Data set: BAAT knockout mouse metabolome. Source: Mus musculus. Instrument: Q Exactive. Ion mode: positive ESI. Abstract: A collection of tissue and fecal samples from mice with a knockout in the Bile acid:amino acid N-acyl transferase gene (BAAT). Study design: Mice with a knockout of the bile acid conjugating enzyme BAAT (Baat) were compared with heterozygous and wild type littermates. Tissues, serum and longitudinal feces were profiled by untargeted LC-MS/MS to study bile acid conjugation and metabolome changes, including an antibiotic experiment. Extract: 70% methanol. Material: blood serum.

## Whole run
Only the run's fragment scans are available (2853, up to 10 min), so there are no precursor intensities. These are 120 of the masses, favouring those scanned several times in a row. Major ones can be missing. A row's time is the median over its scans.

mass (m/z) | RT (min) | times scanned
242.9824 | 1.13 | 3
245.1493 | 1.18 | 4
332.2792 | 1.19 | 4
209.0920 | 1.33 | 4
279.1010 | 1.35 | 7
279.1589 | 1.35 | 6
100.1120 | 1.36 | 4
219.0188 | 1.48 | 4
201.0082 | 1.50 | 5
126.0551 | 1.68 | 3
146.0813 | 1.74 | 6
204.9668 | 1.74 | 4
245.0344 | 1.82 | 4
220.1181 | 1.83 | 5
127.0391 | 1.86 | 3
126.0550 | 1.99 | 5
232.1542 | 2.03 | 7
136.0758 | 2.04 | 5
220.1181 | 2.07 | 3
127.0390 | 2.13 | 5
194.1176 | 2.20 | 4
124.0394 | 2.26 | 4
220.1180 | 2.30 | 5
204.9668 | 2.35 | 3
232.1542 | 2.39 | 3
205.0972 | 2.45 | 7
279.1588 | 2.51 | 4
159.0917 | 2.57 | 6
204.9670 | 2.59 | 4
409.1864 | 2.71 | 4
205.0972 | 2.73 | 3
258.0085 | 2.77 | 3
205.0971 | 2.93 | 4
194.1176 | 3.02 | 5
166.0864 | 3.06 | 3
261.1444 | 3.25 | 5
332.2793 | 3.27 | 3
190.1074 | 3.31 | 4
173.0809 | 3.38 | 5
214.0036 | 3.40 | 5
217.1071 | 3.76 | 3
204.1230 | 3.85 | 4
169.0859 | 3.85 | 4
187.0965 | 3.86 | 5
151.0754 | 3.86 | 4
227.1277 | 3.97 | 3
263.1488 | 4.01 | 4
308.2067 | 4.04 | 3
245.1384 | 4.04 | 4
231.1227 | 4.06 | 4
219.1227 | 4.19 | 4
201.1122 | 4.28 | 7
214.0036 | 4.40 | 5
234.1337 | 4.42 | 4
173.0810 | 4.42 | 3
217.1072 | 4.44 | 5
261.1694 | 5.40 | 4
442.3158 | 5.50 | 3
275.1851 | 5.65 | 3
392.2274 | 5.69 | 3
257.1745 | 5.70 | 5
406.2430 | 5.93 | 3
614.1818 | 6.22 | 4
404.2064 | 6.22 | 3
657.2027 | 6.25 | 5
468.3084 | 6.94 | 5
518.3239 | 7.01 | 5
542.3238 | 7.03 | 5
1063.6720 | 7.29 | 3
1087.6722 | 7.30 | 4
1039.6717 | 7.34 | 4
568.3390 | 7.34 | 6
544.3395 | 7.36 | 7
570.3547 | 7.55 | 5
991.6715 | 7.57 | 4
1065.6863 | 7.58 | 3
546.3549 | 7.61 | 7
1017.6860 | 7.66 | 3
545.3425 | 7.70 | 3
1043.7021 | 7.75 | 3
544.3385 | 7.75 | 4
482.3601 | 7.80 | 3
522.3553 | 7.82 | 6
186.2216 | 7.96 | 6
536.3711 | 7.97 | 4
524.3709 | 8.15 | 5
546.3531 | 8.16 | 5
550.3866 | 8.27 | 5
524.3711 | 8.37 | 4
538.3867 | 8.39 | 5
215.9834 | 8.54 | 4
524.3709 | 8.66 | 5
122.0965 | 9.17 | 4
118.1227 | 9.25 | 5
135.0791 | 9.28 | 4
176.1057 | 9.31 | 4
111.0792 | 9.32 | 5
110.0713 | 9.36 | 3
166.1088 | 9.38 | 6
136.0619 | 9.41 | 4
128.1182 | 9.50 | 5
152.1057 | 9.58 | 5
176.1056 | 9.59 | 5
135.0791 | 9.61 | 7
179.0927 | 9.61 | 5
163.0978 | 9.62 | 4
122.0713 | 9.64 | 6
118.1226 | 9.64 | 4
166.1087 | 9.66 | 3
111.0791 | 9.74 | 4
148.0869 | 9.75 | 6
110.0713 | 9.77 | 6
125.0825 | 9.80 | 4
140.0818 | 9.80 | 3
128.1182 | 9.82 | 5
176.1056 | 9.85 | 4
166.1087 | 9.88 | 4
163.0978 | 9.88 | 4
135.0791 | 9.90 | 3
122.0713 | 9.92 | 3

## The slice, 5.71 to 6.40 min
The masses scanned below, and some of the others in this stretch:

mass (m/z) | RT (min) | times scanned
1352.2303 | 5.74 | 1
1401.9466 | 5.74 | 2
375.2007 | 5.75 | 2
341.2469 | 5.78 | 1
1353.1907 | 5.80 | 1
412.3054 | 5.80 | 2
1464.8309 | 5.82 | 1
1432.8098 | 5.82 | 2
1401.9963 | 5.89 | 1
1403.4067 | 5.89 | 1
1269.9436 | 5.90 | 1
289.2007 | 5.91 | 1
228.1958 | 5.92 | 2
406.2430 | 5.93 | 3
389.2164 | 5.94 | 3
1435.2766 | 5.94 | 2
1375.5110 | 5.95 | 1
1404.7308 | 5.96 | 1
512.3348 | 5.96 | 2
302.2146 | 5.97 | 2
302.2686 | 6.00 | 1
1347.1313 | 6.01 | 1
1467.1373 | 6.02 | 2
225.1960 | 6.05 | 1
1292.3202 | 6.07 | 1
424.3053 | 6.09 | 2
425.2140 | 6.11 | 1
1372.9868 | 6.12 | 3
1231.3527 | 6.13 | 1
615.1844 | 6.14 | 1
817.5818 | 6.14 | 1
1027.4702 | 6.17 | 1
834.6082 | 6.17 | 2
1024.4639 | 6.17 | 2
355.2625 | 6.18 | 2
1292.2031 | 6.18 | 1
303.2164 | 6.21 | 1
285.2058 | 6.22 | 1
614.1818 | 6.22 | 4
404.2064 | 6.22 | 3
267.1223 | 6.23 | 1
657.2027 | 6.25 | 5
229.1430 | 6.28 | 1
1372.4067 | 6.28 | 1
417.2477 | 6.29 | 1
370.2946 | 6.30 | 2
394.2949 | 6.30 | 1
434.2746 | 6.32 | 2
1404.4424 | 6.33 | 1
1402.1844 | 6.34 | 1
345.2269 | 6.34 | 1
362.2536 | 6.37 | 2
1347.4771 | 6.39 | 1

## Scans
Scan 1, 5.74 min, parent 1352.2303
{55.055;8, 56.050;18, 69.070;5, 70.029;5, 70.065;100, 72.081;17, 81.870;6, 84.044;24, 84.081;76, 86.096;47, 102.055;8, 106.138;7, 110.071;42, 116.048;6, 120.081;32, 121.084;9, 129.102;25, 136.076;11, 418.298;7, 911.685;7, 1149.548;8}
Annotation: Low-mass fragments fit 120.081 C8H10N+, 110.071 C5H8N3+, 86.096 C5H12N+, 84.081 C5H10N+, 70.065 C4H8N+. Formula: undetermined. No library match.

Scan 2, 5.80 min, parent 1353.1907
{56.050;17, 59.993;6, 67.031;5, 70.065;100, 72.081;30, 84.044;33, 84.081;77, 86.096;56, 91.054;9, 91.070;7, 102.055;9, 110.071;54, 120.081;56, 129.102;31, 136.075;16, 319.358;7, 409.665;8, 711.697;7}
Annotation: Low-mass fragments fit 120.081 C8H10N+, 110.071 C5H8N3+, 86.096 C5H12N+, 84.081 C5H10N+, 70.065 C4H8N+. Formula: undetermined. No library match.

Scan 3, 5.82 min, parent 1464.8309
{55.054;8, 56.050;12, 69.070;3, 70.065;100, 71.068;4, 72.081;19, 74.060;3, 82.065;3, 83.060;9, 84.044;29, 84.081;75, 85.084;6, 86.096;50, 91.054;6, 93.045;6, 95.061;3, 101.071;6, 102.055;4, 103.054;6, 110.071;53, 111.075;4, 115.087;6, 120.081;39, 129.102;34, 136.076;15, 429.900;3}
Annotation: Low-mass fragments fit 120.081 C8H10N+, 110.071 C5H8N3+, 86.096 C5H12N+, 84.081 C5H10N+, 70.065 C4H8N+. Formula: undetermined. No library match.

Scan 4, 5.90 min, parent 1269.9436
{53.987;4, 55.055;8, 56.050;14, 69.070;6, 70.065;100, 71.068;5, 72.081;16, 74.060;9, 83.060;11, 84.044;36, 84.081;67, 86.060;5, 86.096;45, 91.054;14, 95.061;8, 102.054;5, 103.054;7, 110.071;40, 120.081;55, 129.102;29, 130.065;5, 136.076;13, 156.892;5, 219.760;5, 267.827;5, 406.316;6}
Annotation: Low-mass fragments fit 120.081 C8H10N+, 110.071 C5H8N3+, 86.096 C5H12N+, 84.081 C5H10N+, 70.065 C4H8N+. Formula: undetermined. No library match.

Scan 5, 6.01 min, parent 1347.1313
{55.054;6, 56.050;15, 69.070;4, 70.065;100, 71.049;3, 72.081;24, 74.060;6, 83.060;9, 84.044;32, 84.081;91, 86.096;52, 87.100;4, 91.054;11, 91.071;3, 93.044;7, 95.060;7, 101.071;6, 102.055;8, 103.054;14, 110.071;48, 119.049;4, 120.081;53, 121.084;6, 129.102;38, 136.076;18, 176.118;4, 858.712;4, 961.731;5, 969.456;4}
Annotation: Low-mass fragments fit 120.081 C8H10N+, 110.071 C5H8N3+, 86.096 C5H12N+, 84.081 C5H10N+, 70.065 C4H8N+. Formula: undetermined. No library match.

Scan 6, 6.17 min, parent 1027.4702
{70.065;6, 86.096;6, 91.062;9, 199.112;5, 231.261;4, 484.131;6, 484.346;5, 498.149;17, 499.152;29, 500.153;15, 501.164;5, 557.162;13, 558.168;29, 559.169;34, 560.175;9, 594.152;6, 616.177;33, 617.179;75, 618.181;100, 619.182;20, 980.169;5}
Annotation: Low-mass fragments fit 86.096 C5H12N+, 70.065 C4H8N+. Formula: undetermined. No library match.

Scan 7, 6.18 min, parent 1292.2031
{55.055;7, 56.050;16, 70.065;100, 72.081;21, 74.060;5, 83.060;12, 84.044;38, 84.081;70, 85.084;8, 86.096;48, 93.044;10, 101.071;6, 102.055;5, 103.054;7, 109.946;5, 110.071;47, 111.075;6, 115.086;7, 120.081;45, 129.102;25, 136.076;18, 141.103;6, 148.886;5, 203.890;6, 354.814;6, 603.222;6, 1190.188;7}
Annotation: Low-mass fragments fit 120.081 C8H10N+, 110.071 C5H8N3+, 86.096 C5H12N+, 84.081 C5H10N+, 70.065 C4H8N+. Formula: undetermined. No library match.

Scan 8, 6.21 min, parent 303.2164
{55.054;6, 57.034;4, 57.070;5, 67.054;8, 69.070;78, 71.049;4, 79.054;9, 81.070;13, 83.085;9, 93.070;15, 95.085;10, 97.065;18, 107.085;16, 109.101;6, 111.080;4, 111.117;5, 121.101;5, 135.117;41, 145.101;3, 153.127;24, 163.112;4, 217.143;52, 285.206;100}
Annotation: Ion C16H31O5+, likely [M+H]+ of C16H30O5; structure open.
Possible structures for C16H30O5 [M+H]+ (probability):
  18% CC(C)(CO)COC(=O)CCCCCCCCCC(=O)O (in silico)
  82% something else

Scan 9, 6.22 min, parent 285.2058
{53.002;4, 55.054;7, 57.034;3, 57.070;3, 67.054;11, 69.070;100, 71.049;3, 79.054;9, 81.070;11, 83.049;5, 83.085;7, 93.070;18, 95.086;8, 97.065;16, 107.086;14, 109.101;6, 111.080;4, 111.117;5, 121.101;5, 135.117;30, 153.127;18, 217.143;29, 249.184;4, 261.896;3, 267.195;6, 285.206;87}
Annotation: Comes out with scan 8, and the two masses fit one molecule, C16H30O5, as [M+H]+ there and [M+H-H2O]+ here. So this ion is probably C16H29O4+.

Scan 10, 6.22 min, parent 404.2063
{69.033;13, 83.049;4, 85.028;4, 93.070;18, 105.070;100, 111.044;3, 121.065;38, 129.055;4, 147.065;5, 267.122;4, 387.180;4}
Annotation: Ion C22H30NO6+, likely [M+NH4]+ of C22H26O6; structure open.
Possible structures for C22H26O6 [M+NH4]+ (probability):
  47% Cc1ccc(C2OC3COC(c4ccc(C)cc4)OC3C(C(O)CO)O2)cc1
  9% Cc1ccc(C2OCC(C(O)C(O)C3COC(c4ccc(C)cc4)O3)O2)cc1
  4% Cc1ccccc1C1OC2COC(c3ccccc3C)OC2C(C(O)CO)O1
  3% Cc1ccc(C2OCC(C3OC(c4ccc(C)cc4)OC3C(O)CO)O2)cc1
  37% something else

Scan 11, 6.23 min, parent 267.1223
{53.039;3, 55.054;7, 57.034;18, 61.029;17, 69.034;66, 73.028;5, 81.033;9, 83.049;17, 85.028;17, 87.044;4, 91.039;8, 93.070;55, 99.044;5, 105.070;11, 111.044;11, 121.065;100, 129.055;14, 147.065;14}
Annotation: Ion formula C14H19O5+; adduct and structure open.
Possible structures for C14H20O6 [M+H-H2O]+ (probability):
  6% Cc1ccc(C2OC(CO)C(O)C(C(O)CO)O2)cc1
  6% Cc1ccc(C2OCC(O)C(C(O)C(O)CO)O2)cc1
  88% something else

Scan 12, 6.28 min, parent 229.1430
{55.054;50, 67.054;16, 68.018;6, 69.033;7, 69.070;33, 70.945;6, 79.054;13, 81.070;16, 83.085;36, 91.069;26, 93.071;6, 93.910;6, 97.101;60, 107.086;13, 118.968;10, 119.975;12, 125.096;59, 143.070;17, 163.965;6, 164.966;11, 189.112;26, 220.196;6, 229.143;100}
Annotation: Ion formula C12H21O4+; adduct and structure open.
Possible structures for C12H20O4 [M+H]+ (probability):
  35% 1,5-dioxacyclotetradecane-6,14-dione, O=C1CCCCCCCC(=O)OCCCO1
  12% 2-methyl-1,4-dioxacyclotridecane-5,13-dione, CC1COC(=O)CCCCCCCC(=O)O1
  53% something else

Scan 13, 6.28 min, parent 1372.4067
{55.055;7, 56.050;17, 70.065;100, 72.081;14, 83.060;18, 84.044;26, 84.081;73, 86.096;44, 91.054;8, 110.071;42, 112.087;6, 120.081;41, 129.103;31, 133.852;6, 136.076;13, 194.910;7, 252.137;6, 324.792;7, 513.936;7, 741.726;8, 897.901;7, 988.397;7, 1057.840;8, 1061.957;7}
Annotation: Low-mass fragments fit 120.081 C8H10N+, 110.071 C5H8N3+, 86.096 C5H12N+, 84.081 C5H10N+, 70.065 C4H8N+. Formula: undetermined. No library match.

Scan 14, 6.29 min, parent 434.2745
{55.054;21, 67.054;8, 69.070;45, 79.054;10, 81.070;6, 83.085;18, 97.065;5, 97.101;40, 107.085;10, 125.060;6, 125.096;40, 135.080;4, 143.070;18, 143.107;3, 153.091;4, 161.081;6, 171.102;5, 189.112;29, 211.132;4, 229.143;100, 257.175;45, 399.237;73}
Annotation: Ion C21H40NO8+, likely [M+NH4]+ of C21H36O8; structure open.
Possible structures for C21H36O8 [M+NH4]+ (probability):
  21% CC(C)(COC(=O)CCCCCCCC(=O)O)COC(=O)CCCCCC(=O)O (in silico)
  79% something else

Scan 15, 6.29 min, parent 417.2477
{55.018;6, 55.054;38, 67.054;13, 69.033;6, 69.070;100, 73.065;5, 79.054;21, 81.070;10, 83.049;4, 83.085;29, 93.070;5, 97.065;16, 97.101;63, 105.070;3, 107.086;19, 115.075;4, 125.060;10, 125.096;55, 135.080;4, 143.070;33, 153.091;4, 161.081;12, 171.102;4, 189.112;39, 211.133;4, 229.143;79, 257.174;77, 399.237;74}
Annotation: Comes out with scan 14, and the two masses fit one molecule, C21H36O8, as [M+NH4]+ there and [M+H]+ here. That would make the ion C21H37O8+.
Possible structures for C21H36O8 [M+H]+ (probability):
  18% CC(C)(COC(=O)CCCCCCCC(=O)O)COC(=O)CCCCCC(=O)O (in silico)
  82% something else

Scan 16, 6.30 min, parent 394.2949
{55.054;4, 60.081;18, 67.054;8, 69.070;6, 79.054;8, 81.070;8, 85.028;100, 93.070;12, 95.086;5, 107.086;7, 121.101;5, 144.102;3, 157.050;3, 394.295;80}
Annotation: Ion formula C23H40NO4+; adduct and structure open. Likely class: Fatty Acyls.

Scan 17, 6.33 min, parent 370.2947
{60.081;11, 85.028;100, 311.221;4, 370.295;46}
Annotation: Level 3: CAR 14:1 | C21H39NO4 | [M+H]+.

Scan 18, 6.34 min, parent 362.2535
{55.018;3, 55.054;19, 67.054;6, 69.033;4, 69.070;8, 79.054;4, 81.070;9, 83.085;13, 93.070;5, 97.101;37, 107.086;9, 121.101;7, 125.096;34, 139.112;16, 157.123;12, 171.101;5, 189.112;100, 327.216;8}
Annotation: Ion C18H36NO6+, likely [M+NH4]+ of C18H32O6; structure open. Likely class: Fatty Acyls.
Possible structures for C18H32O6 [M+NH4]+ (probability):
  10% O=C(O)CCCCCCCCOC(=O)CCCCCCCC(=O)O (in silico)
  90% something else

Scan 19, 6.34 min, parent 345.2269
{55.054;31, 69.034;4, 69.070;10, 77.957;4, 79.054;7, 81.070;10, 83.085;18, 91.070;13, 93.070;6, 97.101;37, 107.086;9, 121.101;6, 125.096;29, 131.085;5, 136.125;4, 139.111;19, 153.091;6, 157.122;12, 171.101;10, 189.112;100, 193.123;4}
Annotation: Appears at about the same time as scan 18, and together they fit one molecule, C18H32O6, as [M+NH4]+ there and [M+H]+ here. The ion is then C18H33O6+.
Possible structures for C18H32O6 [M+H]+ (probability):
  10% O=C(O)CCCCCCCCOC(=O)CCCCCCCC(=O)O (in silico)
  3% CCCCCCC(CC(=O)O)OC(=O)CCCCCCCC(=O)O (in silico)
  87% something else

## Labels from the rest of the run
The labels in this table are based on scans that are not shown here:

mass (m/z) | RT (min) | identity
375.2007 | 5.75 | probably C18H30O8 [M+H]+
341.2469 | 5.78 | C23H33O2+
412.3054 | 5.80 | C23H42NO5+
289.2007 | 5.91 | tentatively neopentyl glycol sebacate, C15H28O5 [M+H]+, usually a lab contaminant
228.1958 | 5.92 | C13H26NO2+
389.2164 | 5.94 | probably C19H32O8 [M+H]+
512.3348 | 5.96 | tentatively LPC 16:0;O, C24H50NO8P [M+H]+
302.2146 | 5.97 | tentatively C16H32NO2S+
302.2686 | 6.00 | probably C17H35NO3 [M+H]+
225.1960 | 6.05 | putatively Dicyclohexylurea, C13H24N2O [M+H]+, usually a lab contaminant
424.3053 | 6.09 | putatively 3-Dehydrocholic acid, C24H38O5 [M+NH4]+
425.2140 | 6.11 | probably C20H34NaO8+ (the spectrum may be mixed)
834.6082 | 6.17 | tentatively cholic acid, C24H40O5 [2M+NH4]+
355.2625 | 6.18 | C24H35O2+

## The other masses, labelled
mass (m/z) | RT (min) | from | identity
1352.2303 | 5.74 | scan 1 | unknown
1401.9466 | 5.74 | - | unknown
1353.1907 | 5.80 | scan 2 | unknown
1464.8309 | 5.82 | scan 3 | unknown
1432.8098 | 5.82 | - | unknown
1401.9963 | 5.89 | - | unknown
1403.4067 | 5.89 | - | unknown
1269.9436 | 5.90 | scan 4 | unknown
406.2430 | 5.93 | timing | probably [M+NH4]+ of the molecule that gives 389.2164 (C19H32O8)
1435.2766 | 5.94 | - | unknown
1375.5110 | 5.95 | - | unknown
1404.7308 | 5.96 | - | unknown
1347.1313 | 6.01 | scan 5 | unknown
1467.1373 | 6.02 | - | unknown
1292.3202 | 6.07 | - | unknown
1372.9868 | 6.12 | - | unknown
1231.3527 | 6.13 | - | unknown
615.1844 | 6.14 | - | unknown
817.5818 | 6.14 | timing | probably [2M+H]+ of the molecule that gives 834.6082 (tentatively cholic acid)
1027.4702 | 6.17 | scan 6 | unknown
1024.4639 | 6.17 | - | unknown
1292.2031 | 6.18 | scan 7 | unknown
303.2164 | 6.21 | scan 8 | probably C16H30O5 [M+H]+
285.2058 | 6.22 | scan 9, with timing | probably [M+H-H2O]+ of the molecule that gives 303.2164 (C16H30O5)
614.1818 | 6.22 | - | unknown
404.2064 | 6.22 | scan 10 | probably C22H26O6 [M+NH4]+
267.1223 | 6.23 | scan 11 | C14H19O5+
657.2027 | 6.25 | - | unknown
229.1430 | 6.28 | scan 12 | C12H21O4+
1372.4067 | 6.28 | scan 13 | unknown
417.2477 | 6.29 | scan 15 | probably C21H36O8 [M+H]+
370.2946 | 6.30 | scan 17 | CAR 14:1, C21H39NO4 [M+H]+
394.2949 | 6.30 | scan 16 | C23H40NO4+
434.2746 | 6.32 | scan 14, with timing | probably [M+NH4]+ of the molecule that gives 417.2477 (C21H36O8)
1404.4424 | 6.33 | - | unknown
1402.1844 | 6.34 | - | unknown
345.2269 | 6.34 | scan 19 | probably C18H32O6 [M+H]+
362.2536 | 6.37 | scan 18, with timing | probably [M+NH4]+ of the molecule that gives 345.2269 (C18H32O6)
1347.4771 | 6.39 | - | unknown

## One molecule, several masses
- At 5.94 min, 2 masses probably come from one molecule, C19H32O8: 389.2164 [M+H]+ and 406.2430 [M+NH4]+.
- At 6.17 min, 2 masses probably come from one molecule, tentatively cholic acid (C24H40O5): 834.6082 [2M+NH4]+ and 817.5818 [2M+H]+.
- At 6.21 min, 2 masses probably come from one molecule, C16H30O5: 303.2164 [M+H]+ and 285.2058 [M+H-H2O]+.
- At 6.29 min, 2 masses probably come from one molecule, C21H36O8: 417.2477 [M+H]+ and 434.2746 [M+NH4]+.
- At 6.34 min, 2 masses probably come from one molecule, C18H32O6: 345.2269 [M+H]+ and 362.2536 [M+NH4]+.